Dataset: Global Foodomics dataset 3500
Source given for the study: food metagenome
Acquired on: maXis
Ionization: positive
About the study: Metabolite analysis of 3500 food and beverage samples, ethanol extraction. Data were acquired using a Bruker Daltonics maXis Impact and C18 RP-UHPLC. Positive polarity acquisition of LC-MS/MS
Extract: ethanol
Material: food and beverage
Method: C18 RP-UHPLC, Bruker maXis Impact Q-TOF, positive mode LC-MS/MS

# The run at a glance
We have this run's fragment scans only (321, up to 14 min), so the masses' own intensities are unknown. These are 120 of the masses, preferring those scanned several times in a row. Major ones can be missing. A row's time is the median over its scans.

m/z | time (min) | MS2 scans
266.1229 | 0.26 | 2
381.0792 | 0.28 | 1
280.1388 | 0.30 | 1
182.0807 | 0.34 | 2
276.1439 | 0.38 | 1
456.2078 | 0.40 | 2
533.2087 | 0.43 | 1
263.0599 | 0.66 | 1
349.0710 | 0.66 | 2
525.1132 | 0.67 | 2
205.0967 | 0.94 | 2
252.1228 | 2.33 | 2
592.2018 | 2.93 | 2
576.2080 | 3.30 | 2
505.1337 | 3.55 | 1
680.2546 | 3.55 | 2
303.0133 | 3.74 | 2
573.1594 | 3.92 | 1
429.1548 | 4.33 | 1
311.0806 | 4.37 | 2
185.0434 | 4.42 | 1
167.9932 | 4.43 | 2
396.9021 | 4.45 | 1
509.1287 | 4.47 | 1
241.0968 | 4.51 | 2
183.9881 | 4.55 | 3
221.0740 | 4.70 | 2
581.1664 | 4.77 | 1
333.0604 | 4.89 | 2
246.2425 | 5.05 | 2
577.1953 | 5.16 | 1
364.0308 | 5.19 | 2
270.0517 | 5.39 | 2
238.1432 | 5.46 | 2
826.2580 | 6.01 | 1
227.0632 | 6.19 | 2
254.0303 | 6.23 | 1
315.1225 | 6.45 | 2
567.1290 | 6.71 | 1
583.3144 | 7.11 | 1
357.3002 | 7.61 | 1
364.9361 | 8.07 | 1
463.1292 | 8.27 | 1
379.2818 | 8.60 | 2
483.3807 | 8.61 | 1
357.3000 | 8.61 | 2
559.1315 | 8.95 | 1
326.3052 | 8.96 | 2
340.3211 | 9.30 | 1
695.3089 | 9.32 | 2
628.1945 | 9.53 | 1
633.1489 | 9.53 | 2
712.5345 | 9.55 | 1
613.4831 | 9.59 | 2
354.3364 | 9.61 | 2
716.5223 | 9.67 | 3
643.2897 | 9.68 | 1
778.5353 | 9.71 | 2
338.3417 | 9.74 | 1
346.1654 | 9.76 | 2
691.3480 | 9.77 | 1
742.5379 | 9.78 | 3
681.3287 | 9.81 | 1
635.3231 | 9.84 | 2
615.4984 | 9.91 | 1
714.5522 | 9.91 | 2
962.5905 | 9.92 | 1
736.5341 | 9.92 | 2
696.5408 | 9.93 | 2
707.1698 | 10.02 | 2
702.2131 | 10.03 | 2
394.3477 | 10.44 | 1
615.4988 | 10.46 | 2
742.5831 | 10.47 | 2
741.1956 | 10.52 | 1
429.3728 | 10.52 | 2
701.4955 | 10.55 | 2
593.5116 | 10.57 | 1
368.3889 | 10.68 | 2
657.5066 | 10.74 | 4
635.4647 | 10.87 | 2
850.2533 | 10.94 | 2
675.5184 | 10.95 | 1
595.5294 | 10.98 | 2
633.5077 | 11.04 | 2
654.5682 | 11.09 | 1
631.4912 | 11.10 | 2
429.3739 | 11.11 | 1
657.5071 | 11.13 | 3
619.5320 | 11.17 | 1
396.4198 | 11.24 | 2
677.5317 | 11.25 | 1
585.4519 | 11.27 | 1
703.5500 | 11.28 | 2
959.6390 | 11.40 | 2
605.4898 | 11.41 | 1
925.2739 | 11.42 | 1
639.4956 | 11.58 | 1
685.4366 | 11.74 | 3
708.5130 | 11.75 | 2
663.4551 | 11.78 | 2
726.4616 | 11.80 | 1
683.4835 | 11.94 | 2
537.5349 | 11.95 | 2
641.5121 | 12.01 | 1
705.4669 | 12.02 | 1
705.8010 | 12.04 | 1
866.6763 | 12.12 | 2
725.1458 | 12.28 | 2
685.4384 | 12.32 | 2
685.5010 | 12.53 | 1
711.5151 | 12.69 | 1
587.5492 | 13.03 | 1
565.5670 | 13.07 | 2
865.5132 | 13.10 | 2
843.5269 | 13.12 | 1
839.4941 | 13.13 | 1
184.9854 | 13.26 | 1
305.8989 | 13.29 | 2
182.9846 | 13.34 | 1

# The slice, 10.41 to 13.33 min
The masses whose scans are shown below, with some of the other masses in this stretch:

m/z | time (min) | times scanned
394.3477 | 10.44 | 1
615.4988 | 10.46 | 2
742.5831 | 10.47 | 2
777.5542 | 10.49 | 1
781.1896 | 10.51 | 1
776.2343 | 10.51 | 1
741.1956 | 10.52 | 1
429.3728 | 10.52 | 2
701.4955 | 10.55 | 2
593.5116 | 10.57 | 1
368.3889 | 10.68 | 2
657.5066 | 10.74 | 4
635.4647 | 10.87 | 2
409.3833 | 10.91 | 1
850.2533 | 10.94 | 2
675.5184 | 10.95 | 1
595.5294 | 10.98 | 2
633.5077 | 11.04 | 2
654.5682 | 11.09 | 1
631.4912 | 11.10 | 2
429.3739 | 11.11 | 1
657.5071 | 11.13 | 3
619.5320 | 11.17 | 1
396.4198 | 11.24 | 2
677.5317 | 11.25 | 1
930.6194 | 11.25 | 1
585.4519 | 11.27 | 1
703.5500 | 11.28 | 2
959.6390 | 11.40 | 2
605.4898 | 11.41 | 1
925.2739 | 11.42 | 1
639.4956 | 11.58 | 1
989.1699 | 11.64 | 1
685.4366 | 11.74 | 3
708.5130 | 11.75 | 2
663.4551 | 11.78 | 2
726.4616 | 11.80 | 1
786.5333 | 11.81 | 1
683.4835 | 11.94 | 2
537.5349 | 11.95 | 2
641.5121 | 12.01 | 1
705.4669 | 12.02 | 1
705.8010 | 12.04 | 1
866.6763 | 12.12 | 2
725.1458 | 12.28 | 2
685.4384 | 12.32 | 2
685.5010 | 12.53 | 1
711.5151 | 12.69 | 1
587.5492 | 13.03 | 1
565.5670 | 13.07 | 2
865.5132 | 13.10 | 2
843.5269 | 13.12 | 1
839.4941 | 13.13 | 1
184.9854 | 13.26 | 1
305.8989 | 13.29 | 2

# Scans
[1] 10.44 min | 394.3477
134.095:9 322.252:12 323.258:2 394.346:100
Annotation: Tentatively DODPA, CC(C)(C)CC(C)(C)c1ccc(Nc2ccc(C(C)(C)CC(C)(C)C)cc2)cc1 (C28H43N, [M+H]+). (p = 0.69). Likely class: Benzene and substituted derivatives.
Candidates for C28H43N [M+H]+, with the chance of each:
  0.69 DODPA, CC(C)(C)CC(C)(C)c1ccc(Nc2ccc(C(C)(C)CC(C)(C)C)cc2)cc1
  0.12 CCCCCC(C)(C)c1ccc(Nc2ccc(C(C)(C)CCCCC)cc2)cc1
  0.04 CCC(C)(C)C(C)(C)c1ccc(Nc2ccc(C(C)(C)C(C)(C)CC)cc2)cc1
  0.15 not listed
Peaks:
  394.346 = C28H44N+ precursor
  322.252 = C23H32N+ loss of C5H12
  134.095 = C9H12N+

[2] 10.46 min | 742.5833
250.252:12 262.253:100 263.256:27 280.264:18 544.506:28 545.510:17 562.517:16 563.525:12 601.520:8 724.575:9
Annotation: Ion C42H80NO9+, likely [M+H]+ of C42H79NO9; structure open. (p = 0.98). Likely class: Sphingolipids.
Peaks:
  724.575 = C42H78NO8+ loss of H2O
  601.520 = C39H69O4+
  562.517 = C36H68NO3+
  544.506 = C36H66NO2+
  280.264 = C18H34NO+
  262.253 = C18H32N+
  250.252 = C17H32N+

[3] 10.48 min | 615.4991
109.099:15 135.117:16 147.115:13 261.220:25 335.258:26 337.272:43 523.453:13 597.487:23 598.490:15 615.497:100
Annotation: Ion formula probably C39H67O5+.
Peaks:
  615.497 = C39H67O5+ precursor
  597.487 = C39H65O4+ loss of H2O
  523.453 = C36H59O2+ loss of C3H8O3
  337.272 = C21H37O3+
  335.258 = C21H35O3+
  261.220 = C18H29O+
  135.117 = C10H15+

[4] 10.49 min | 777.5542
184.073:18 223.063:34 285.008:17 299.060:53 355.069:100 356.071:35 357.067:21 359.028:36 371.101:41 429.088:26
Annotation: Reads as siloxane background ion. (p = 0.95)

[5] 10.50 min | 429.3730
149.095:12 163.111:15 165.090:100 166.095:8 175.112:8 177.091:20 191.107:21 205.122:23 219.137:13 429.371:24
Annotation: Ion formula C29H49O2+; adduct and structure open. (p = 0.99). Likely class: Prenol lipids.
Peaks:
  429.371 = C29H49O2+ precursor
  219.137 = C14H19O2+
  205.122 = C13H17O2+
  191.107 = C12H15O2+
  177.091 = C11H13O2+
  175.112 = C12H15O+
  165.090 = C10H13O2+
  163.111 = C11H15O+
  149.095 = C10H13O+

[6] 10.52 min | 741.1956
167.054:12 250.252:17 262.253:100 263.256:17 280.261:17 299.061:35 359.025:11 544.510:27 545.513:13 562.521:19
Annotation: Reads as siloxane background ion. This scan alone may not settle the call. (p = 0.93)

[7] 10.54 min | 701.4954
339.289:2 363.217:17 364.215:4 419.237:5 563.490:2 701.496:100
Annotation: Formula candidates: C40H70NaO8+ 0.21.

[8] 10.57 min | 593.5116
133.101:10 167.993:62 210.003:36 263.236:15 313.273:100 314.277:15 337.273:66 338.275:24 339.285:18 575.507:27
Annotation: Ion formula C37H69O5+; adduct and structure open. This scan alone may not settle the call.

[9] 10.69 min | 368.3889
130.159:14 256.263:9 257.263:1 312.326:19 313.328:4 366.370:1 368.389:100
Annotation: Ion C24H50NO+, likely [M+H]+ of C24H49NO; structure open. (p = 0.99). Likely class: Fatty Acyls.
Candidates for C24H49NO [M+H]+, with the chance of each:
  0.29 N,N-dibutylhexadecanamide, CCCCCCCCCCCCCCCC(=O)N(CCCC)CCCC
  0.10 CCCCCCCCCCCCCCCC(=O)N(CC(C)C)CC(C)C (in silico)
  0.61 not listed
Peaks:
  368.389 = C24H50NO+ precursor
  312.326 = C20H42NO+ loss of C4H8
  256.263 = C16H34NO+
  130.159 = C8H20N+

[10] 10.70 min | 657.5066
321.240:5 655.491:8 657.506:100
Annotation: Ion formula probably C39H70NaO6+. This scan alone may not settle the call.

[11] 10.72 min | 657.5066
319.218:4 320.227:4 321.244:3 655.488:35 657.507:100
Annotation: Ion formula probably C39H70NaO6+.

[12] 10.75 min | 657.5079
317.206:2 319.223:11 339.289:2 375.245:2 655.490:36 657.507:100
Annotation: Ion formula C39H70NaO6+; adduct and structure open.

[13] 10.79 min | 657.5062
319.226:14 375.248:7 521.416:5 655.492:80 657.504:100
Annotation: Ion formula C39H70NaO6+; adduct and structure open.

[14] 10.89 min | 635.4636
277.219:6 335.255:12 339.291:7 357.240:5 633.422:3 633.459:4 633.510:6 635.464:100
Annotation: Ion formula probably C39H64NaO5+.

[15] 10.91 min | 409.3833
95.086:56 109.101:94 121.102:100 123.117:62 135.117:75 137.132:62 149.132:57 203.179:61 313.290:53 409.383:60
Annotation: Ion formula C30H49+; adduct and structure open. (p = 1.00).
Peaks:
  409.383 = C30H49+ precursor
  313.290 = C23H37+ loss of C7H12
  203.179 = C15H23+
  149.132 = C11H17+
  137.132 = C10H17+
  135.117 = C10H15+
  123.117 = C9H15+
  121.102 = C9H13+
  109.101 = C8H13+
  95.086 = C7H11+

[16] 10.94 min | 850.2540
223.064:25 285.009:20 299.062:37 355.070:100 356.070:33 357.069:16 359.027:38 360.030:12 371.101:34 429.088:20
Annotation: Reads as siloxane background ion. (p = 0.95)

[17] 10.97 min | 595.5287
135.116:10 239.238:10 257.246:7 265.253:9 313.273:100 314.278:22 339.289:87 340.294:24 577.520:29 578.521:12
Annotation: Ion formula probably C37H71O5+.
Peaks:
  577.520 = C37H69O4+ loss of H2O
  339.289 = C21H39O3+
  313.273 = C19H37O3+
  265.253 = C18H33O+
  257.246 = C16H33O2+
  239.238 = C16H31O+
  135.116 = C10H15+

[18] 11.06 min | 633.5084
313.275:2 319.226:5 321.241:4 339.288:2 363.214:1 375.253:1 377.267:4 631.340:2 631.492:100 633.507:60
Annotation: Ion formula probably C37H70NaO6+.

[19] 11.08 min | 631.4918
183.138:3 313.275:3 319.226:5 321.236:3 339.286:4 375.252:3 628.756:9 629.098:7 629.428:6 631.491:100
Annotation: Ion formula C37H68NaO6+; adduct and structure open. This scan alone may not settle the call.

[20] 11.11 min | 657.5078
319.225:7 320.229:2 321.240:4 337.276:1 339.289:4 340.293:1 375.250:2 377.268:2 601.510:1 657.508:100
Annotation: Ion formula probably C39H70NaO6+.
Peaks:
  657.508 = C39H70NaO6+ precursor
  377.268 = C23H37O4+
  339.289 = C21H39O3+

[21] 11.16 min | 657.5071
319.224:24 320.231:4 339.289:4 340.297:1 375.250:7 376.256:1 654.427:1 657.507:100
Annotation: Ion formula probably C39H70NaO6+.
Peaks:
  657.507 = C39H70NaO6+ precursor
  339.289 = C21H39O3+
  319.224 = C18H32NaO3+

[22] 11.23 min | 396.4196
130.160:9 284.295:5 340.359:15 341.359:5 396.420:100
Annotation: Ion C26H54NO+, likely [M+H]+ of C26H53NO; structure open. (p = 0.97). Likely class: Fatty Acyls.
Candidates for C26H53NO [M+H]+, with the chance of each:
  0.24 N,N-dibutyloctadecanamide, CCCCCCCCCCCCCCCCCC(=O)N(CCCC)CCCC
  0.21 N,N-bis(2-methylpropyl)octadecanamide, CCCCCCCCCCCCCCCCCC(=O)N(CC(C)C)CC(C)C
  0.04 N,N-di(butan-2-yl)octadecanamide, CCCCCCCCCCCCCCCCCC(=O)N(C(C)CC)C(C)CC
  0.51 not listed
Peaks:
  396.420 = C26H54NO+ precursor
  340.359 = C22H46NO+ loss of C4H8
  284.295 = C18H38NO+
  130.160 = C8H20N+

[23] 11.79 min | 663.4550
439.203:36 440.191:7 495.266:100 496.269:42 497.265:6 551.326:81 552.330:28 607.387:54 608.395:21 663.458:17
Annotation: Neutral formula C42H63O4P ([M+H]+); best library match Tris(2,4-di-tert-butylphenyl)phosphate, SMILES CC(C)(C)c1ccc(OP(=O)(Oc2ccc(C(C)(C)C)cc2C(C)(C)C)Oc2ccc(C(C)(C)C)cc2C(C)(C)C)c(C(C)(C)C)c1. Compound class: Organic acids and derivatives > Organic phosphoric acids and derivatives.
Peaks:
  663.458 = C42H64O4P+ precursor
  608.395 = C38H57O4P+•
  607.387 = C38H56O4P+ loss of C4H8
  551.326 = C34H48O4P+
  495.266 = C30H40O4P+
  439.203 = C26H32O4P+

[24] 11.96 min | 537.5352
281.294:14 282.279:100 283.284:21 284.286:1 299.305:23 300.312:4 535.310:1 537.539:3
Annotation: Tentatively N-[2-(hexadecanoylamino)ethyl]hexadecanamide, CCCCCCCCCCCCCCCC(=O)NCCNC(=O)CCCCCCCCCCCCCCC or a related isomer (C34H68N2O2, [M+H]+). (p = 0.68). Likely class: Fatty Acyls.
Peaks:
  537.539 = C34H69N2O2+ precursor
  299.305 = C18H39N2O+
  282.279 = C18H36NO+
  281.294 = C18H37N2+

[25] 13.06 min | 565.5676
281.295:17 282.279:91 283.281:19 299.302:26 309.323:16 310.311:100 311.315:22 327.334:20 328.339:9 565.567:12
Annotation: [M+H]+ of C36H72N2O2; probably N-[2-(hexadecanoylamino)ethyl]octadecanamide, CCCCCCCCCCCCCCCCCC(=O)NCCNC(=O)CCCCCCCCCCCCCCC or a near isomer. (p = 0.71). Likely class: Fatty Acyls. This scan alone may not settle the call.
Peaks:
  565.567 = C36H73N2O2+ precursor
  310.311 = C20H40NO+
  282.279 = C18H36NO+
  281.295 = C18H37N2+

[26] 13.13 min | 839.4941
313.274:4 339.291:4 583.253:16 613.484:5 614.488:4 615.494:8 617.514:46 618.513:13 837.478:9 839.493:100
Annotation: Ion formula probably C46H72NaO12+. (p = 0.51).
Peaks:
  839.493 = C46H72NaO12+ precursor
  613.484 = C39H65O5+
  583.253 = C30H40NaO10+
  313.274 = C19H37O3+

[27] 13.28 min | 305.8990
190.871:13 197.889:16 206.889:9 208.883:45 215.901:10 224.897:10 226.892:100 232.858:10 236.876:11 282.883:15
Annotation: Reads as inorganic or metal-containing ion. (p = 0.80)

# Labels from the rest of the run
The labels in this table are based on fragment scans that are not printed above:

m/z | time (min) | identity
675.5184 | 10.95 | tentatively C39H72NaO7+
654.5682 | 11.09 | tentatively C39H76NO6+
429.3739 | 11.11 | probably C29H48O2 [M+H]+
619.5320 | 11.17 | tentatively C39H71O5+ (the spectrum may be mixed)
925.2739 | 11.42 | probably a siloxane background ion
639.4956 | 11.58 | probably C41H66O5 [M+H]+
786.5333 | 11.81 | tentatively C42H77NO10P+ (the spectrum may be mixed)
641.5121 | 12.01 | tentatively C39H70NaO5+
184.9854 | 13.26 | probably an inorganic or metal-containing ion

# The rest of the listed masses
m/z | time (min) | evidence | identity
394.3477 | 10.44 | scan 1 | tentatively DODPA, C28H43N [M+H]+, usually a lab contaminant
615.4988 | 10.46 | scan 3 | tentatively C39H67O5+
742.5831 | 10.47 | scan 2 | probably C42H79NO9 [M+H]+
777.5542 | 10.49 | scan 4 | probably a siloxane background ion
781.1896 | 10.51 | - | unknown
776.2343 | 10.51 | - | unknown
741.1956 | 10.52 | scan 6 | probably a siloxane background ion
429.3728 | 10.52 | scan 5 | C29H49O2+
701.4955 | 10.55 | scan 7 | unknown
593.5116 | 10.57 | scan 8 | probably C37H69O5+
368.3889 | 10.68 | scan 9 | probably C24H49NO [M+H]+
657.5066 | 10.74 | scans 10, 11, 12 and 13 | tentatively C39H70NaO6+
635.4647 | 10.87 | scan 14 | tentatively C39H64NaO5+
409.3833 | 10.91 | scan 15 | C30H49+
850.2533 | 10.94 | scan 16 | probably a siloxane background ion
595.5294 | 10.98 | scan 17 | tentatively C37H71O5+
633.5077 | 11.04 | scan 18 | tentatively C37H70NaO6+
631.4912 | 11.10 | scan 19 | probably C37H68NaO6+
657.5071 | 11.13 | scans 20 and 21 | tentatively C39H70NaO6+
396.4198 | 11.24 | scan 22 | probably C26H53NO [M+H]+
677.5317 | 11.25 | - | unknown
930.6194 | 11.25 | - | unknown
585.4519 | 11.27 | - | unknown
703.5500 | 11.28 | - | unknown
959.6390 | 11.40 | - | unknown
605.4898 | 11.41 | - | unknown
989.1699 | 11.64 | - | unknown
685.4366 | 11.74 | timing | probably [M+Na]+ of the molecule that gives 663.4551 (putatively Tris(2,4-di-tert-butylphenyl)phosphate), usually a lab contaminant
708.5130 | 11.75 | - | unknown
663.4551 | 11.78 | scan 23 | putatively Tris(2,4-di-tert-butylphenyl)phosphate, C42H63O4P [M+H]+, usually a lab contaminant
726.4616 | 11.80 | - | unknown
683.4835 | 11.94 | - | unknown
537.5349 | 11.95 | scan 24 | tentatively N-[2-(hexadecanoylamino)ethyl]hexadecanamide or an isomer, C34H68N2O2 [M+H]+, usually a lab contaminant
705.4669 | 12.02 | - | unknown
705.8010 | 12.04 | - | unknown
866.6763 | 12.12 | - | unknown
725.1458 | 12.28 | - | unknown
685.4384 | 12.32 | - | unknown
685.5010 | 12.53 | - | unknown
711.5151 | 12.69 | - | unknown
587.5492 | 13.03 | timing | probably [M+Na]+ of the molecule that gives 565.5670 (likely N-[2-(hexadecanoylamino)ethyl]octadecanamide or an isomer), usually a lab contaminant
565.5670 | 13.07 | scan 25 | likely N-[2-(hexadecanoylamino)ethyl]octadecanamide or an isomer, C36H72N2O2 [M+H]+, usually a lab contaminant
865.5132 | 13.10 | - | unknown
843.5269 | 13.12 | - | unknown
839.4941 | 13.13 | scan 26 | tentatively C46H72NaO12+
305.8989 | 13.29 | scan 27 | probably an inorganic or metal-containing ion

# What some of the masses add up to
- At 11.78 min, 2 masses probably come from one molecule, putatively Tris(2,4-di-tert-butylphenyl)phosphate (C42H63O4P), usually a lab contaminant: 663.4551 [M+H]+ and 685.4366 [M+Na]+.
- At 13.07 min, 2 masses probably come from one molecule, likely N-[2-(hexadecanoylamino)ethyl]octadecanamide or an isomer (C36H72N2O2), usually a lab contaminant: 565.5670 [M+H]+ and 587.5492 [M+Na]+.